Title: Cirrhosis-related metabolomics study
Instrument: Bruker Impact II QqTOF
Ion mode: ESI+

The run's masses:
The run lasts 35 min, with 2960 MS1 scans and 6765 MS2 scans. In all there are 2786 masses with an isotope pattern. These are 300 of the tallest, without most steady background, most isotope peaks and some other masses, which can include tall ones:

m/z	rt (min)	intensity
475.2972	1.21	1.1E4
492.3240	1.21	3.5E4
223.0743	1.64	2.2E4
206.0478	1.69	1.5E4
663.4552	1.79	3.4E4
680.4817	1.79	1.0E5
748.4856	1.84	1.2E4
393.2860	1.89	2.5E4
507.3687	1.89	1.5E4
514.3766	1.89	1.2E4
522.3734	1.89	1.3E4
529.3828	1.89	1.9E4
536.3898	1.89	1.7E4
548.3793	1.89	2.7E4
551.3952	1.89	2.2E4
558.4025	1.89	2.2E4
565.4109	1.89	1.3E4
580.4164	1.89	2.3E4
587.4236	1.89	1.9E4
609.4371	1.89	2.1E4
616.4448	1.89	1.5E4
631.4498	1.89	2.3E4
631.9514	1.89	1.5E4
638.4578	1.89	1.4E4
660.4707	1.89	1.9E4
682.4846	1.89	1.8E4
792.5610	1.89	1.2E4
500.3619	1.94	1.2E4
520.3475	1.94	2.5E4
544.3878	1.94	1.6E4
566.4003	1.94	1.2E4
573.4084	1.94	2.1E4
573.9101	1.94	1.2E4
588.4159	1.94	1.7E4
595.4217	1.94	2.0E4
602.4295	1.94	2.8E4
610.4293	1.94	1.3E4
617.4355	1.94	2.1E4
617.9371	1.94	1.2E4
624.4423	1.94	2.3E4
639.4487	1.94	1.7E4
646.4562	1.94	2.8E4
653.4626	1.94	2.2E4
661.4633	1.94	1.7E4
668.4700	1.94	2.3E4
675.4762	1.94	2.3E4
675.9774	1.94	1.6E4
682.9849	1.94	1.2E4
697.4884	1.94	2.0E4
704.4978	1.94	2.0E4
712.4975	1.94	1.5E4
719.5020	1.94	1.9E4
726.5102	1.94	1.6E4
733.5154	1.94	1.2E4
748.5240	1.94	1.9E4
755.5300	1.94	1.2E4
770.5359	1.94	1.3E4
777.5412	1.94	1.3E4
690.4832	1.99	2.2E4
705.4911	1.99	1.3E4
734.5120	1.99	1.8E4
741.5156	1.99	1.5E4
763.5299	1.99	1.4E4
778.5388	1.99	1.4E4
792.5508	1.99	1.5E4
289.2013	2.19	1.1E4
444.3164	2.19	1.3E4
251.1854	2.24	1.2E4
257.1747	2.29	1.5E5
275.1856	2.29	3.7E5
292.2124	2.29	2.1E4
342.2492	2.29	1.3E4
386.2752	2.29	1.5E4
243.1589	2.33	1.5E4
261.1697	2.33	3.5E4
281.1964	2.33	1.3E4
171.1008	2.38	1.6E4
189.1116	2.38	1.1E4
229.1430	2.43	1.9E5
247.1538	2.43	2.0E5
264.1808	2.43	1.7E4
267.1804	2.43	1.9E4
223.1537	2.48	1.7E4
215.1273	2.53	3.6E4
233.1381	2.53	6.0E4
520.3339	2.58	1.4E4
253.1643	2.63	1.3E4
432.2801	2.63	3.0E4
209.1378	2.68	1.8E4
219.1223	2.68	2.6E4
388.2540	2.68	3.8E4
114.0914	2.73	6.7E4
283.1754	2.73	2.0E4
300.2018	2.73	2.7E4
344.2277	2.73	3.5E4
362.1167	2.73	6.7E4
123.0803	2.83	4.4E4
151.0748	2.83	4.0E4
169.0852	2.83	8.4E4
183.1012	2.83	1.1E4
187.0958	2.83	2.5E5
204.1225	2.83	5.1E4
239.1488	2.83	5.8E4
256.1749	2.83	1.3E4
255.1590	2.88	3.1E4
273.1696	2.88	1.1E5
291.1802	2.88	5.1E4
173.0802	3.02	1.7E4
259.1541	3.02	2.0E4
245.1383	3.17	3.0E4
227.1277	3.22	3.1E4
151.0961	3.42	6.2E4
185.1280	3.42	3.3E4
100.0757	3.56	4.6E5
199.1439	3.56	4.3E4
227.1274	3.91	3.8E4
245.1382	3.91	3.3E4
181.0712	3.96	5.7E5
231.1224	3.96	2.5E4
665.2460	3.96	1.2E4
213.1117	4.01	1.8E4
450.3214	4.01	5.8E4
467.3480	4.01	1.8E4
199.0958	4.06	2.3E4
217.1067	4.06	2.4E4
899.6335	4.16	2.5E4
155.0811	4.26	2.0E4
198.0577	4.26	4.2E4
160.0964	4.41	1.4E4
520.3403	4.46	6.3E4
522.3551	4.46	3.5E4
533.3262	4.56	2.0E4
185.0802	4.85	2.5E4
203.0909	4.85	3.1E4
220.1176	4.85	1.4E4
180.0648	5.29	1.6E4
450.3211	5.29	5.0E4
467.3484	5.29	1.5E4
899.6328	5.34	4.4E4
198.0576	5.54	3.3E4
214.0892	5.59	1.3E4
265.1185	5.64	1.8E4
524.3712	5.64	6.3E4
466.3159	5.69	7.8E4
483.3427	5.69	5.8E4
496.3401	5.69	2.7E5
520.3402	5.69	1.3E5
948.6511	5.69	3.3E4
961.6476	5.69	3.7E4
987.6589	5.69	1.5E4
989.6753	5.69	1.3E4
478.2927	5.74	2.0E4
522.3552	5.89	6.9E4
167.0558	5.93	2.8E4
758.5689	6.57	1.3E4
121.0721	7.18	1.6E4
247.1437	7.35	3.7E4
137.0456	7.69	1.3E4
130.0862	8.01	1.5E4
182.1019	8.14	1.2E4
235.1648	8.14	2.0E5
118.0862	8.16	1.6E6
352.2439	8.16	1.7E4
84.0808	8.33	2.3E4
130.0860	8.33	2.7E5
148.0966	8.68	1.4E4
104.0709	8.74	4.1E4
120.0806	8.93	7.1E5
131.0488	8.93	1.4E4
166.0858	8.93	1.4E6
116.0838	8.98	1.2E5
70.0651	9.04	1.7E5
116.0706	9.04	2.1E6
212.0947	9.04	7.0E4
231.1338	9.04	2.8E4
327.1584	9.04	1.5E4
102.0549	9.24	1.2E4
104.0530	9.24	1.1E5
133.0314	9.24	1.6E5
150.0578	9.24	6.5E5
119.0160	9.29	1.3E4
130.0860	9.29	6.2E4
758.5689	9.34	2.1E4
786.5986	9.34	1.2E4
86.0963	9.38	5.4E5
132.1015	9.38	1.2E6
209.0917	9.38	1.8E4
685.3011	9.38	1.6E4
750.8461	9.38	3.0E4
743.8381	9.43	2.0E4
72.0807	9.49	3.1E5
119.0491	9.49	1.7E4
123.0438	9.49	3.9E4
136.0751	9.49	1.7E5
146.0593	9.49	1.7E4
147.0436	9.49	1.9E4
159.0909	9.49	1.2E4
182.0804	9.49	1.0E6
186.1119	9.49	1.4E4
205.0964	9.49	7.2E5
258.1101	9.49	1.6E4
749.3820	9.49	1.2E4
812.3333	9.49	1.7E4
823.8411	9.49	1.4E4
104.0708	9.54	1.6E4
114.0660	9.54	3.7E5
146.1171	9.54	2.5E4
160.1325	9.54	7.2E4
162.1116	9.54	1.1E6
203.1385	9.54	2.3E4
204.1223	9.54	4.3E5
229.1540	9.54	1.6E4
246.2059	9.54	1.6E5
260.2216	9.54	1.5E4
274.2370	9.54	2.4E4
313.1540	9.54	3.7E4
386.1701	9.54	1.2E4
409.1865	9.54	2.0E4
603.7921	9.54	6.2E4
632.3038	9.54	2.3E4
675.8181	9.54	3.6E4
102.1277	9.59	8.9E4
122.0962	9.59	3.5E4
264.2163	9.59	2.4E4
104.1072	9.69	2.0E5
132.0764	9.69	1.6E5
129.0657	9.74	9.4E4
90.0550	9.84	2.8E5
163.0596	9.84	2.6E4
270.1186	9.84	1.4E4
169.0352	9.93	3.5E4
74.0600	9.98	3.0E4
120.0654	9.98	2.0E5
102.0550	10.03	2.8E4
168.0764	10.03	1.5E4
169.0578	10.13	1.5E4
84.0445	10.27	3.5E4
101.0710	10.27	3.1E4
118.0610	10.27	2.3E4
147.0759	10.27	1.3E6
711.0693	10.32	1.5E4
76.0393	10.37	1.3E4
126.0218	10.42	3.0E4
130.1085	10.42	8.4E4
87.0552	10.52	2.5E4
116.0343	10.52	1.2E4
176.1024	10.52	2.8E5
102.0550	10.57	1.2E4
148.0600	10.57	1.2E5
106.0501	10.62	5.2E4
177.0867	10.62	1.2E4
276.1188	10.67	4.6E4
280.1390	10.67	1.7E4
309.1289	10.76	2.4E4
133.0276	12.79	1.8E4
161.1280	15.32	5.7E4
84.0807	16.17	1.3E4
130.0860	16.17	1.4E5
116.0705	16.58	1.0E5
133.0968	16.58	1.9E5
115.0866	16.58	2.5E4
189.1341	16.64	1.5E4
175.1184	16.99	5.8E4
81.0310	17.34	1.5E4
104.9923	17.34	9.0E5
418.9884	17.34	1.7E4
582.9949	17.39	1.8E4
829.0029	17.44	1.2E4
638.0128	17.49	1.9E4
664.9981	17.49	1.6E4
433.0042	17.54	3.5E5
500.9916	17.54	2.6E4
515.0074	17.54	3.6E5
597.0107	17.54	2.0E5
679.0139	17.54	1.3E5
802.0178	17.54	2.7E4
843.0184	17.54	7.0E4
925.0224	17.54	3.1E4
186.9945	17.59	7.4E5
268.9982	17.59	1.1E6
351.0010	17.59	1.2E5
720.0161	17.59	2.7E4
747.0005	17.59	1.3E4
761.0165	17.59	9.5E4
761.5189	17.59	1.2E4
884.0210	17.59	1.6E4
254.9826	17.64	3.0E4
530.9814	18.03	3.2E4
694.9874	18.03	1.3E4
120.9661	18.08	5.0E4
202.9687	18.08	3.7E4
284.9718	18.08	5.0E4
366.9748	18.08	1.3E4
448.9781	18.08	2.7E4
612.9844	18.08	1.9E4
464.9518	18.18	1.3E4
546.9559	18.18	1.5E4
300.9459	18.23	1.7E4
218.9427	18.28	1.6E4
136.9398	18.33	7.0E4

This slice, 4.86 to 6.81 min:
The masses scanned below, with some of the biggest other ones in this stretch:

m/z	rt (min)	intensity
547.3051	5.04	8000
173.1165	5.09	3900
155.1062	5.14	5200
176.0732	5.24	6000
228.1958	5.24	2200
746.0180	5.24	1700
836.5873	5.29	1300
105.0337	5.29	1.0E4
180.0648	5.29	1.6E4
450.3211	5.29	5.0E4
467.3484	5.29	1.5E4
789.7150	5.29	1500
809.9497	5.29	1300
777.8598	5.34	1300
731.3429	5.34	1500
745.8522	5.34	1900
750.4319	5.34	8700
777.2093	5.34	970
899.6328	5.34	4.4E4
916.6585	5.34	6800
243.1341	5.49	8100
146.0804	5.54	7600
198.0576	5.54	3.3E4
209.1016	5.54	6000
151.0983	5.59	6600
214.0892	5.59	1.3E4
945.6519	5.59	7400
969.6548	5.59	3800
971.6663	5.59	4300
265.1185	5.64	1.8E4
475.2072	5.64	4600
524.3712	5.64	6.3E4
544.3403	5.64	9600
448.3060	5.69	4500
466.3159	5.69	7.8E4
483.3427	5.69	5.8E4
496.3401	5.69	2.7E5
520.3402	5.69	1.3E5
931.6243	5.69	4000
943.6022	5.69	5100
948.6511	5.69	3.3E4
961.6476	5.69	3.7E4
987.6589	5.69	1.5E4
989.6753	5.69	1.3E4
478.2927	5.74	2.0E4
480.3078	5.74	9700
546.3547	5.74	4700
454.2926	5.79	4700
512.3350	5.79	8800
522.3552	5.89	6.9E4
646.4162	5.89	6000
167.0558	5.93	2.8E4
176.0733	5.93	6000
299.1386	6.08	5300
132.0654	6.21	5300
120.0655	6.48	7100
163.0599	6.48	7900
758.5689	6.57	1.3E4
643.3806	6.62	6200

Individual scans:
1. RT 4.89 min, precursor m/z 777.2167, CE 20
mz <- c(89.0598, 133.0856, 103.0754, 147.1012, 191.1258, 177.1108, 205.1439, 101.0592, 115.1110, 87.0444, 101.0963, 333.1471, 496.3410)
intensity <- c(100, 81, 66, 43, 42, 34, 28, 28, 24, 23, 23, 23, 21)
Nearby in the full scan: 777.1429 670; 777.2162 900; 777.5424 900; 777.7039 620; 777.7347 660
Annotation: Small ions: 89.0598 C4H9O2+, 87.0444 C4H7O2+. Often a marker: 89.0598 (polyethylene glycol unit); isomers are possible. Formula: undetermined. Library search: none. The spectrum may be mixed.

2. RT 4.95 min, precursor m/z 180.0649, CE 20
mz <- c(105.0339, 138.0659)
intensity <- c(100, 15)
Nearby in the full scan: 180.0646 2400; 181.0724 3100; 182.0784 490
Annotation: Ion formula C9H10NO3+; adduct and structure open. Estimated probability 0.98. Class: Benzene and substituted derivatives. A better scan would help confirm this.
Assigned peaks:
  105.0339 C7H5O+

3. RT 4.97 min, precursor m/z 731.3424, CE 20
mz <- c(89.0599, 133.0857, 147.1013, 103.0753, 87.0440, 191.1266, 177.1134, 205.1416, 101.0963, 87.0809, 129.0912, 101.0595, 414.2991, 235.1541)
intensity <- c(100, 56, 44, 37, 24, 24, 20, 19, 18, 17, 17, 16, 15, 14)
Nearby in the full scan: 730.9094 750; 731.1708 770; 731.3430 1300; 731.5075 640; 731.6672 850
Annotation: Small ions: 89.0599 C4H9O2+, 87.0440 C4H7O2+. Often a marker: 89.0599 (polyethylene glycol unit); isomers are possible. Candidate ion formulas, none certain: C42H51O11+, score 0.12; C35H55O16+, score 0.10. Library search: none. The spectrum may be mixed.

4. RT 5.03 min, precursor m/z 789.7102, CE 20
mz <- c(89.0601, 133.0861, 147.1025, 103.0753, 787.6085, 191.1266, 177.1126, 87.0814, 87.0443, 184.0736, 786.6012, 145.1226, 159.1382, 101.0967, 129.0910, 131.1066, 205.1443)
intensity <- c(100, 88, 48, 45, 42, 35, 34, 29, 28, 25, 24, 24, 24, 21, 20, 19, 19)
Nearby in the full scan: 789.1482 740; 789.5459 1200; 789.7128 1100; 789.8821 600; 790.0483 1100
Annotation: Small ions: 89.0601 C4H9O2+, 87.0443 C4H7O2+. Often a marker: 89.0601 (polyethylene glycol unit); isomers are possible. Formula: undetermined. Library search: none. The spectrum may be mixed.

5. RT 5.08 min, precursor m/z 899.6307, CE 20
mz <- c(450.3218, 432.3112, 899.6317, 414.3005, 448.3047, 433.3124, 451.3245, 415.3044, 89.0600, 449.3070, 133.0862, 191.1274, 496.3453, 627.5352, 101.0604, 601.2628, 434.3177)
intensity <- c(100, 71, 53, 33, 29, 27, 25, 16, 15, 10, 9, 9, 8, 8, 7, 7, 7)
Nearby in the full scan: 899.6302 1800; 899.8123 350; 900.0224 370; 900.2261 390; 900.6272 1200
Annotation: Best ion formula, uncertain: C52H87N2O10+. Estimated probability 0.66.
Assigned peaks:
  899.6317 precursor
  450.3218 C26H44NO5+
  432.3112 C26H42NO4+
  414.3005 C26H40NO3+
  191.1274 C9H19O4+
  101.0604 C5H9O2+

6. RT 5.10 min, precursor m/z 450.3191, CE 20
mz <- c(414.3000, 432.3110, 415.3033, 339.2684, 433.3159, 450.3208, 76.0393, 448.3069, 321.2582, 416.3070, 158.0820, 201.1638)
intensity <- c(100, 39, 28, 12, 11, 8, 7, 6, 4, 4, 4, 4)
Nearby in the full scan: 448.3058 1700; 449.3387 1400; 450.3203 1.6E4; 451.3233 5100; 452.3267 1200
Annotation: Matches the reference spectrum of Glycoursodeoxycholic acid. Formula C26H43NO5, ion [M+H]+, structure C1CC(C(C)CCC(=O)NCC(=O)O)C2(C)CCC3C(C(O)CC4CC(O)CCC43C)C12. The spectrum does not separate it from Glycohyodeoxycholic acid (CC(CCC(=O)NCC(=O)O)C1CCC2C3CC(O)C4CC(O)CCC4(C)C3CCC12C). (Steroids and steroid derivatives).
Assigned peaks:
  450.3208 precursor
  432.3110 C26H42NO4+
  414.3000 C26H40NO3+
  339.2684 C24H35O+
  321.2582 C24H33+
  201.1638 C15H21+
  158.0820 C7H12NO3+
  76.0393 C2H6NO2+

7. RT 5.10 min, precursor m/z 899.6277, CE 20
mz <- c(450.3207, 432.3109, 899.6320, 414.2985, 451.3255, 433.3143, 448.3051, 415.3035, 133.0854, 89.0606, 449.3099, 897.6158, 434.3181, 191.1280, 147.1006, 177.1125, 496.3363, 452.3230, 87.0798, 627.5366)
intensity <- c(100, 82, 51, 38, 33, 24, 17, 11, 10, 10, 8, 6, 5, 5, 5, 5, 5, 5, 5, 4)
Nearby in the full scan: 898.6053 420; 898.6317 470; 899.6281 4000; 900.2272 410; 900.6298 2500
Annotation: Comes out with scan 6, and the two masses fit one molecule, C26H43NO5, as [M+H]+ there and [2M+H]+ here. That would make the ion C52H87N2O10+.
Assigned peaks:
  899.6320 precursor
  432.3109 C26H42NO4+
  414.2985 C26H40NO3+
  191.1280 C9H19O4+
  147.1006 C7H15O3+
  87.0798 C5H11O+

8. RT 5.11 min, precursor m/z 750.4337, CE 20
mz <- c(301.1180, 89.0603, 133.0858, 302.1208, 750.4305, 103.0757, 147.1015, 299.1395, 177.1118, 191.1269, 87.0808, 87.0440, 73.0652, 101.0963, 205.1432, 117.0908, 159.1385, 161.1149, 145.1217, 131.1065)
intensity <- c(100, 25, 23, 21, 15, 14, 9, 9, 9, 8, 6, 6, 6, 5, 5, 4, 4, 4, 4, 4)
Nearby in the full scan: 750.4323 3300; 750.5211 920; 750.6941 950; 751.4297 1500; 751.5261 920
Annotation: Small ions: 89.0603 C4H9O2+, 87.0440 C4H7O2+. Often a marker: 89.0603 (polyethylene glycol unit); isomers are possible. Formula: undetermined. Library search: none. The spectrum may be mixed.

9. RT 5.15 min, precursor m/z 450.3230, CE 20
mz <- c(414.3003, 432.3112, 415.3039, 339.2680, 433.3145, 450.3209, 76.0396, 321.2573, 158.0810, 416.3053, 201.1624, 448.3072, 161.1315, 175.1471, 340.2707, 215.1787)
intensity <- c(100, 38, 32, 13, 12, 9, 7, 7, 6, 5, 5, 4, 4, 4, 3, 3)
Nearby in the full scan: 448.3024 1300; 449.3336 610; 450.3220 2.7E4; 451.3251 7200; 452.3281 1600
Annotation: [M+H]+ of Glycoursodeoxycholic acid (C26H43NO5); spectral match. CC(CCC(=O)NCC(=O)O)C1CCC2C3C(O)CC4CC(O)CCC4(C)C3CCC12C Could also be Glycohyodeoxycholic acid (CC(CCC(=O)NCC(=O)O)C1CCC2C3CC(O)C4CC(O)CCC4(C)C3CCC12C). Compound class: Steroids and steroid derivatives.
Assigned peaks:
  450.3209 precursor
  432.3112 C26H42NO4+
  414.3003 C26H40NO3+
  339.2680 C24H35O+
  321.2573 C24H33+
  215.1787 C16H23+
  201.1624 C15H21+
  175.1471 C13H19+
  161.1315 C12H17+
  158.0810 C7H12NO3+

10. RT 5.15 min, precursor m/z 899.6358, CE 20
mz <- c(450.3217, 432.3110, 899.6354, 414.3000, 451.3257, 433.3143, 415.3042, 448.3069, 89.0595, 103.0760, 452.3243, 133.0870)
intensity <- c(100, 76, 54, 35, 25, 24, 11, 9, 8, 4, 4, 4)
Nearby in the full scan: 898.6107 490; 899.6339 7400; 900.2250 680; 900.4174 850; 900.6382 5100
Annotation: Appears at about the same time as scan 6, and the two masses fit one molecule, C26H43NO5, as [M+H]+ there and [2M+H]+ here. That would make the ion C52H87N2O10+.
Assigned peaks:
  899.6354 precursor
  450.3217 C26H44NO5+
  448.3069 C26H42NO5+
  432.3110 C26H42NO4+
  414.3000 C26H40NO3+
  103.0760 C5H11O2+

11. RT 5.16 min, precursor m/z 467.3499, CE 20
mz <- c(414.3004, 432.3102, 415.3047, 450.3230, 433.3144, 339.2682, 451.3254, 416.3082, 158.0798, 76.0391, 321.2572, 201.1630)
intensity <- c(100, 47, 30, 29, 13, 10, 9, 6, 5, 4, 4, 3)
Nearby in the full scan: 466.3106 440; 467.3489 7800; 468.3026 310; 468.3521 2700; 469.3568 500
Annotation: Comes out with scan 6, and together they fit one molecule, C26H43NO5, as [M+H]+ there and [M+NH4]+ here. Tentative: Glycoursodeoxycholic acid (C26H43NO5, [M+NH4]+), CC(CCC(=O)NCC(=O)O)C1CCC2C3C(O)CC4CC(O)CCC4(C)C3CCC12C, or a close isomer. Class: Lipids and lipid-like molecules / Steroids and steroid derivatives.
Assigned peaks:
  450.3230 C26H44NO5+
  432.3102 C26H42NO4+
  414.3004 C26H40NO3+
  201.1630 C15H21+
  158.0798 C7H12NO3+
  76.0391 C2H6NO2+

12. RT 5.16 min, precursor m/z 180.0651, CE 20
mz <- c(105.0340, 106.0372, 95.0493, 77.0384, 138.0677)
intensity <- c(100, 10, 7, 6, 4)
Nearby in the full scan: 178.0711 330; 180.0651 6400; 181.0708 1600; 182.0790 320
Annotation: Ion formula C9H10NO3+; adduct and structure open. Estimated probability 1.00. Class: Benzene and substituted derivatives.
Assigned peaks:
  105.0340 C7H5O+
  95.0493 C6H7O+
  77.0384 C6H5+

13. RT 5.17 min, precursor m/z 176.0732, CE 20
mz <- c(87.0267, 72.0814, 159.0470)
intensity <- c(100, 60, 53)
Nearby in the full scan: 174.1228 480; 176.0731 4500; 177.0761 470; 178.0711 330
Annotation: Ion C7H14NO2S+, likely [M+H]+ of C7H13NO2S; structure open. Estimated probability 0.77.
Assigned peaks:
  159.0470 C7H11O2S+
  87.0267 C4H7S+
  72.0814 C4H10N+

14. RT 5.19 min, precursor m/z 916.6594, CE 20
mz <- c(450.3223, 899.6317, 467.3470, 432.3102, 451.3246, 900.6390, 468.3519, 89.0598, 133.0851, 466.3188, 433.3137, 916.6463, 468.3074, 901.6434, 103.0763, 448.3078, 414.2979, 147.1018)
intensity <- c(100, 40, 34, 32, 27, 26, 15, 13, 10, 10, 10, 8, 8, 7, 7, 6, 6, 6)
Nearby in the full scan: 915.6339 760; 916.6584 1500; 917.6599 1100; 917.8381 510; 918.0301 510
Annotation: Elutes with scan 6, and the two masses fit one molecule, C26H43NO5, as [M+H]+ there and [2M+NH4]+ here. That would make the ion C52H90N3O10+.
Assigned peaks:
  900.6390 C51H86N3O10+
  899.6317 C52H87N2O10+
  448.3078 C26H42NO5+
  147.1018 C7H15O3+
  103.0763 C5H11O2+

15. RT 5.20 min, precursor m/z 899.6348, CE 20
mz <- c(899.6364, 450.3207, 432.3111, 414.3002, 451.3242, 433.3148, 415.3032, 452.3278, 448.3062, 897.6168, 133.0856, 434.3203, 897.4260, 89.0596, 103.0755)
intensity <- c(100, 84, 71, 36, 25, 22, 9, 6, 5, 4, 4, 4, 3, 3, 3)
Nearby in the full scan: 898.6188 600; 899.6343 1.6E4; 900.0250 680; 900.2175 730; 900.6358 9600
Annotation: Elutes with scan 6, and the two masses fit one molecule, C26H43NO5, as [M+H]+ there and [2M+H]+ here. The ion is then C52H87N2O10+.
Assigned peaks:
  899.6364 precursor
  448.3062 C26H42NO5+
  432.3111 C26H42NO4+
  414.3002 C26H40NO3+

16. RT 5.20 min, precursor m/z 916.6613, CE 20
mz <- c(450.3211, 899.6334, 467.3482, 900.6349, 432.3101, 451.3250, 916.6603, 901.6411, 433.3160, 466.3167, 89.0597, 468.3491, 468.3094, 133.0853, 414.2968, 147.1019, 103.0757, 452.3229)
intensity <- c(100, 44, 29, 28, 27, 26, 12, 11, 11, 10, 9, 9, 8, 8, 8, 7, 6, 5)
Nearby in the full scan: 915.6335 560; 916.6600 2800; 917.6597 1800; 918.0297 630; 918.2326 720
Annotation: Comes out with scan 6, and the two masses fit one molecule, C26H43NO5, as [M+H]+ there and [2M+NH4]+ here. So this ion is probably C52H90N3O10+.
Assigned peaks:
  916.6603 precursor
  900.6349 C51H86N3O10+
  899.6334 C52H87N2O10+
  147.1019 C7H15O3+
  103.0757 C5H11O2+

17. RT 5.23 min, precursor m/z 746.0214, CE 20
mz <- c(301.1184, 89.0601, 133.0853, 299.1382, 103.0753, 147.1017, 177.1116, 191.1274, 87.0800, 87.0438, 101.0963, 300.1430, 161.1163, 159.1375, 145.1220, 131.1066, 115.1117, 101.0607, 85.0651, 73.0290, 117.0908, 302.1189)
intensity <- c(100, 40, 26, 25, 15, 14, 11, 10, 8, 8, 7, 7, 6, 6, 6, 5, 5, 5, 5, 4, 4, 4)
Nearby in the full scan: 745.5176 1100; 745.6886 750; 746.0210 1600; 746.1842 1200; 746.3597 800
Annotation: Small ions: 89.0601 C4H9O2+, 87.0438 C4H7O2+. Often a marker: 89.0601 (polyethylene glycol unit); isomers are possible. Formula: undetermined. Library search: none. The spectrum may be mixed.

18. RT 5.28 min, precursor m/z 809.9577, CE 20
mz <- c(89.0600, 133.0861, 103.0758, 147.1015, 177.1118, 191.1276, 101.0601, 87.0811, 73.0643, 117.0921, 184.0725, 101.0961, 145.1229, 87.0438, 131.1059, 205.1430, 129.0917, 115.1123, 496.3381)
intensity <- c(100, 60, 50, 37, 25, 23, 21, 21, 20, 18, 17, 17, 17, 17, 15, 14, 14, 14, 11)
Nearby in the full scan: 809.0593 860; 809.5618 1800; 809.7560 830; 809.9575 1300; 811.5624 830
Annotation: Small ions: 89.0600 C4H9O2+, 87.0438 C4H7O2+. Often a marker: 89.0600 (polyethylene glycol unit); isomers are possible. Formula: undetermined. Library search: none. The spectrum may be mixed.

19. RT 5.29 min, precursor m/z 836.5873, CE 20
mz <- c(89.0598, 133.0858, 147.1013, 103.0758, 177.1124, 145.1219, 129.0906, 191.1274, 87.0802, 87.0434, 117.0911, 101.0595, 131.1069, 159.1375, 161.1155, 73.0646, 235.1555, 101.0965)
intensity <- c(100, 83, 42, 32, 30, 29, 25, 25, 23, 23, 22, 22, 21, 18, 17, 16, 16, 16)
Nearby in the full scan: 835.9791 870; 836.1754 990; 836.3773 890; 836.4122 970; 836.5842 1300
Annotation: Small ions: 89.0598 C4H9O2+, 87.0434 C4H7O2+. Often a marker: 89.0598 (polyethylene glycol unit); isomers are possible. Formula: undetermined. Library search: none. The spectrum may be mixed.

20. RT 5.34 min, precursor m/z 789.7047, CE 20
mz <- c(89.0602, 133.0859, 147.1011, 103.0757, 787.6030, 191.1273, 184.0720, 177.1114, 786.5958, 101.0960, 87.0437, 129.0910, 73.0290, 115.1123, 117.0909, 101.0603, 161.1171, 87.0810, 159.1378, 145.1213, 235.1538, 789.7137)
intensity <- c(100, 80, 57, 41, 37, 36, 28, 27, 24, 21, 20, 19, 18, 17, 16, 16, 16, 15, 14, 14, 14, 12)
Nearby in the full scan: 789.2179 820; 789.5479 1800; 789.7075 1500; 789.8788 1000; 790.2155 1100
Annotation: Small ions: 89.0602 C4H9O2+, 87.0437 C4H7O2+, 73.0290 C3H5O2+. Often a marker: 89.0602 (polyethylene glycol unit); isomers are possible. Formula: undetermined. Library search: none. The spectrum may be mixed.

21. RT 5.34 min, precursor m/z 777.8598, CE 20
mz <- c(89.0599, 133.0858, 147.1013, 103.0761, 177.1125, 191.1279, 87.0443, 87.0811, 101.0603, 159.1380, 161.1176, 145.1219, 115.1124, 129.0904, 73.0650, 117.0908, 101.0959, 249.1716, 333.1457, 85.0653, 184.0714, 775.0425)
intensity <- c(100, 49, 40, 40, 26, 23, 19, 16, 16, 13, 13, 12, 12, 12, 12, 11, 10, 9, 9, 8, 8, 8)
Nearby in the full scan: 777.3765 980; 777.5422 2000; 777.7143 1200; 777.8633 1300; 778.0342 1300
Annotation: Small ions: 89.0599 C4H9O2+, 87.0443 C4H7O2+. Often a marker: 89.0599 (polyethylene glycol unit); isomers are possible. Formula: undetermined. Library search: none. The spectrum may be mixed.

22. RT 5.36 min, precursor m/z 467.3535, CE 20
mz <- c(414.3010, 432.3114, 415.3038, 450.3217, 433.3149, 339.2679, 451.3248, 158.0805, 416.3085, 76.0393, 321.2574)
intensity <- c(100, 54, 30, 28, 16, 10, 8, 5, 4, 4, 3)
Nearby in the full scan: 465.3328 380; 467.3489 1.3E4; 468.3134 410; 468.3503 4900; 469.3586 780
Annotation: This mass peaks at the same time as that of scan 6, and together they fit one molecule, C26H43NO5, as [M+H]+ there and [M+NH4]+ here. So this ion is probably C26H47N2O5+.
Structure candidates for C26H43NO5 [M+NH4]+, most likely first:
  Glycohyodeoxycholic acid, CC(CCC(=O)NCC(=O)O)C1CCC2C3CC(O)C4CC(O)CCC4(C)C3CCC12C: 0.10
  Glycoursodeoxycholic acid, CC(CCC(=O)NCC(=O)O)C1CCC2C3C(O)CC4CC(O)CCC4(C)C3CCC12C: 0.09
  glycodeoxycholic acid, CC(CCC(=O)NCC(=O)O)C1CCC2C3CCC4CC(O)CCC4(C)C3CC(O)C12C: 0.07
  not listed: 0.74
Assigned peaks:
  450.3217 C26H44NO5+
  432.3114 C26H42NO4+
  414.3010 C26H40NO3+
  158.0805 C7H12NO3+
  76.0393 C2H6NO2+

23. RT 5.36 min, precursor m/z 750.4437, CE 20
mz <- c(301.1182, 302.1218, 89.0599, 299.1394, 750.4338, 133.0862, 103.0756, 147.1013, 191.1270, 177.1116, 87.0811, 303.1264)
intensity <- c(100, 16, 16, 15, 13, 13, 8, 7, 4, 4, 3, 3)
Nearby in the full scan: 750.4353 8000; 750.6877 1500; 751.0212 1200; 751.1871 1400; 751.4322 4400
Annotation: Small ions: 89.0599 C4H9O2+. Often a marker: 89.0599 (polyethylene glycol unit); isomers are possible. Candidate ion formulas, none certain: C40H64NO12+, score 0.11. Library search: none.

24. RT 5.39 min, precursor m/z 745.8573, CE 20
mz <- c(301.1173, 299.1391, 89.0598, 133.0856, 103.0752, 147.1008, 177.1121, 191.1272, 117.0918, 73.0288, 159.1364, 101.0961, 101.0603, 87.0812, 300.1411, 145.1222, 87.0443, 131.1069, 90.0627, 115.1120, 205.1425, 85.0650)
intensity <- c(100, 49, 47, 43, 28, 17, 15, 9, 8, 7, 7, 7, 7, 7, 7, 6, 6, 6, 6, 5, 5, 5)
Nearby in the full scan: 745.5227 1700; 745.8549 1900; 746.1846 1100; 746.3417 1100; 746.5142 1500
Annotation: Small ions: 89.0598 C4H9O2+, 87.0443 C4H7O2+, 73.0288 C3H5O2+. Often a marker: 89.0598 (polyethylene glycol unit); isomers are possible. Formula: undetermined. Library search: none. The spectrum may be mixed.

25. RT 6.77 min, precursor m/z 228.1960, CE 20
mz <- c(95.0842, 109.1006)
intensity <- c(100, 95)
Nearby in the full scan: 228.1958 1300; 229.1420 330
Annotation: Ion formula C13H26NO2+; adduct and structure open. Estimated probability 1.00.
Assigned peaks:
  109.1006 C8H13+
  95.0842 C7H11+

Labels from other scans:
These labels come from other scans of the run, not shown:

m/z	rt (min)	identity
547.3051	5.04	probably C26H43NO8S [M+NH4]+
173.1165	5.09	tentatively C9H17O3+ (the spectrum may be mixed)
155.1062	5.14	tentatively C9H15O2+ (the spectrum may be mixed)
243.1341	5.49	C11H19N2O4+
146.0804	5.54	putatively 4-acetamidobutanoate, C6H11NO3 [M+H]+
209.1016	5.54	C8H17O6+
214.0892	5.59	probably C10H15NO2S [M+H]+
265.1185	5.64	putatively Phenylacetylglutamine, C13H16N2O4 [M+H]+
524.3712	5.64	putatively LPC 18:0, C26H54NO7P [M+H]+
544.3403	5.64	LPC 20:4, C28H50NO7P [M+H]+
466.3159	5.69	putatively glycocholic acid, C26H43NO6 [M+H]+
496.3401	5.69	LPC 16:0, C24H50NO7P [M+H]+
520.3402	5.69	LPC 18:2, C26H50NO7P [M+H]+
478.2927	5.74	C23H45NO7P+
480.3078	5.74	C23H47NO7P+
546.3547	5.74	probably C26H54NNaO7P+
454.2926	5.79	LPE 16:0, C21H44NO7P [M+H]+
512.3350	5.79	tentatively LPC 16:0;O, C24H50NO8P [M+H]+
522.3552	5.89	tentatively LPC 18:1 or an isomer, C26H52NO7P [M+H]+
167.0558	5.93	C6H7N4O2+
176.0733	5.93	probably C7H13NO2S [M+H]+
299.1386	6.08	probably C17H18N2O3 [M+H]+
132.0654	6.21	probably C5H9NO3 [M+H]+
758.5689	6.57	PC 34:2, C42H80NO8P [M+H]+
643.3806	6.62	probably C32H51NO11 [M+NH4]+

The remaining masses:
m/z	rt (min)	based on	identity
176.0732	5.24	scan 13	probably C7H13NO2S [M+H]+
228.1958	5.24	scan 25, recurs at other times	C13H26NO2+ (perhaps background, or a peak's tail)
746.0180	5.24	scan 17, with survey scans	probably an isotope peak of 745.6719
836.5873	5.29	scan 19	unlabelled
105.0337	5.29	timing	probably an in-source fragment of the molecule that gives 180.0648 (C9H10NO3+)
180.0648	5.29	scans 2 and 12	probably C9H10NO3+
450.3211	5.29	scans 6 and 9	putatively Glycoursodeoxycholic acid or an isomer, C26H43NO5 [M+H]+
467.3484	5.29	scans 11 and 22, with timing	probably [M+NH4]+ of the molecule that gives 450.3211 (putatively Glycoursodeoxycholic acid or an isomer)
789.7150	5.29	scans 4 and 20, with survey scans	probably an isotope peak of 789.3805
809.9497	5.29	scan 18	unlabelled
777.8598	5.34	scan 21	unlabelled
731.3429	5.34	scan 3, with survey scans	probably an isotope peak of 731.0114
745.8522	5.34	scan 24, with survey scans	probably an isotope peak of 745.5197
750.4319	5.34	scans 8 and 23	unlabelled
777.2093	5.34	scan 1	unlabelled
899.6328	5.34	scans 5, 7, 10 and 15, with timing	probably [2M+H]+ of the molecule that gives 450.3211 (putatively Glycoursodeoxycholic acid or an isomer)
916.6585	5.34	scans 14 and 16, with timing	probably [2M+NH4]+ of the molecule that gives 450.3211 (putatively Glycoursodeoxycholic acid or an isomer)
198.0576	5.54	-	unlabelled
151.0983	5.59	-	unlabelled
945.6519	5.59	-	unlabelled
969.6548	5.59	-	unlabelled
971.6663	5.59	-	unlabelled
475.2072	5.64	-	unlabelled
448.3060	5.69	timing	probably [M+H-H2O]+ of the molecule that gives 466.3159 (putatively glycocholic acid)
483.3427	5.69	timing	probably [M+NH4]+ of the molecule that gives 466.3159 (putatively glycocholic acid)
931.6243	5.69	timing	probably [2M+H]+ of the molecule that gives 466.3159 (putatively glycocholic acid)
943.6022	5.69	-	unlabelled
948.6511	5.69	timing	probably [2M+NH4]+ of the molecule that gives 466.3159 (putatively glycocholic acid)
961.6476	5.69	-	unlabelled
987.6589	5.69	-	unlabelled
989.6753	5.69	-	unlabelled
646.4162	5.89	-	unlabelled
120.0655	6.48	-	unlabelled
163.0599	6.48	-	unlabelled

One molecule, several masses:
- At 5.29 min, 4 masses probably come from one molecule, putatively Glycoursodeoxycholic acid or an isomer (C26H43NO5): 450.3211 [M+H]+, 467.3484 [M+NH4]+, 899.6328 [2M+H]+ and 916.6585 [2M+NH4]+.
- At 5.69 min, 5 masses probably come from one molecule, putatively glycocholic acid (C26H43NO6): 466.3159 [M+H]+, 483.3427 [M+NH4]+, 448.3060 [M+H-H2O]+, 931.6243 [2M+H]+ and 948.6511 [2M+NH4]+.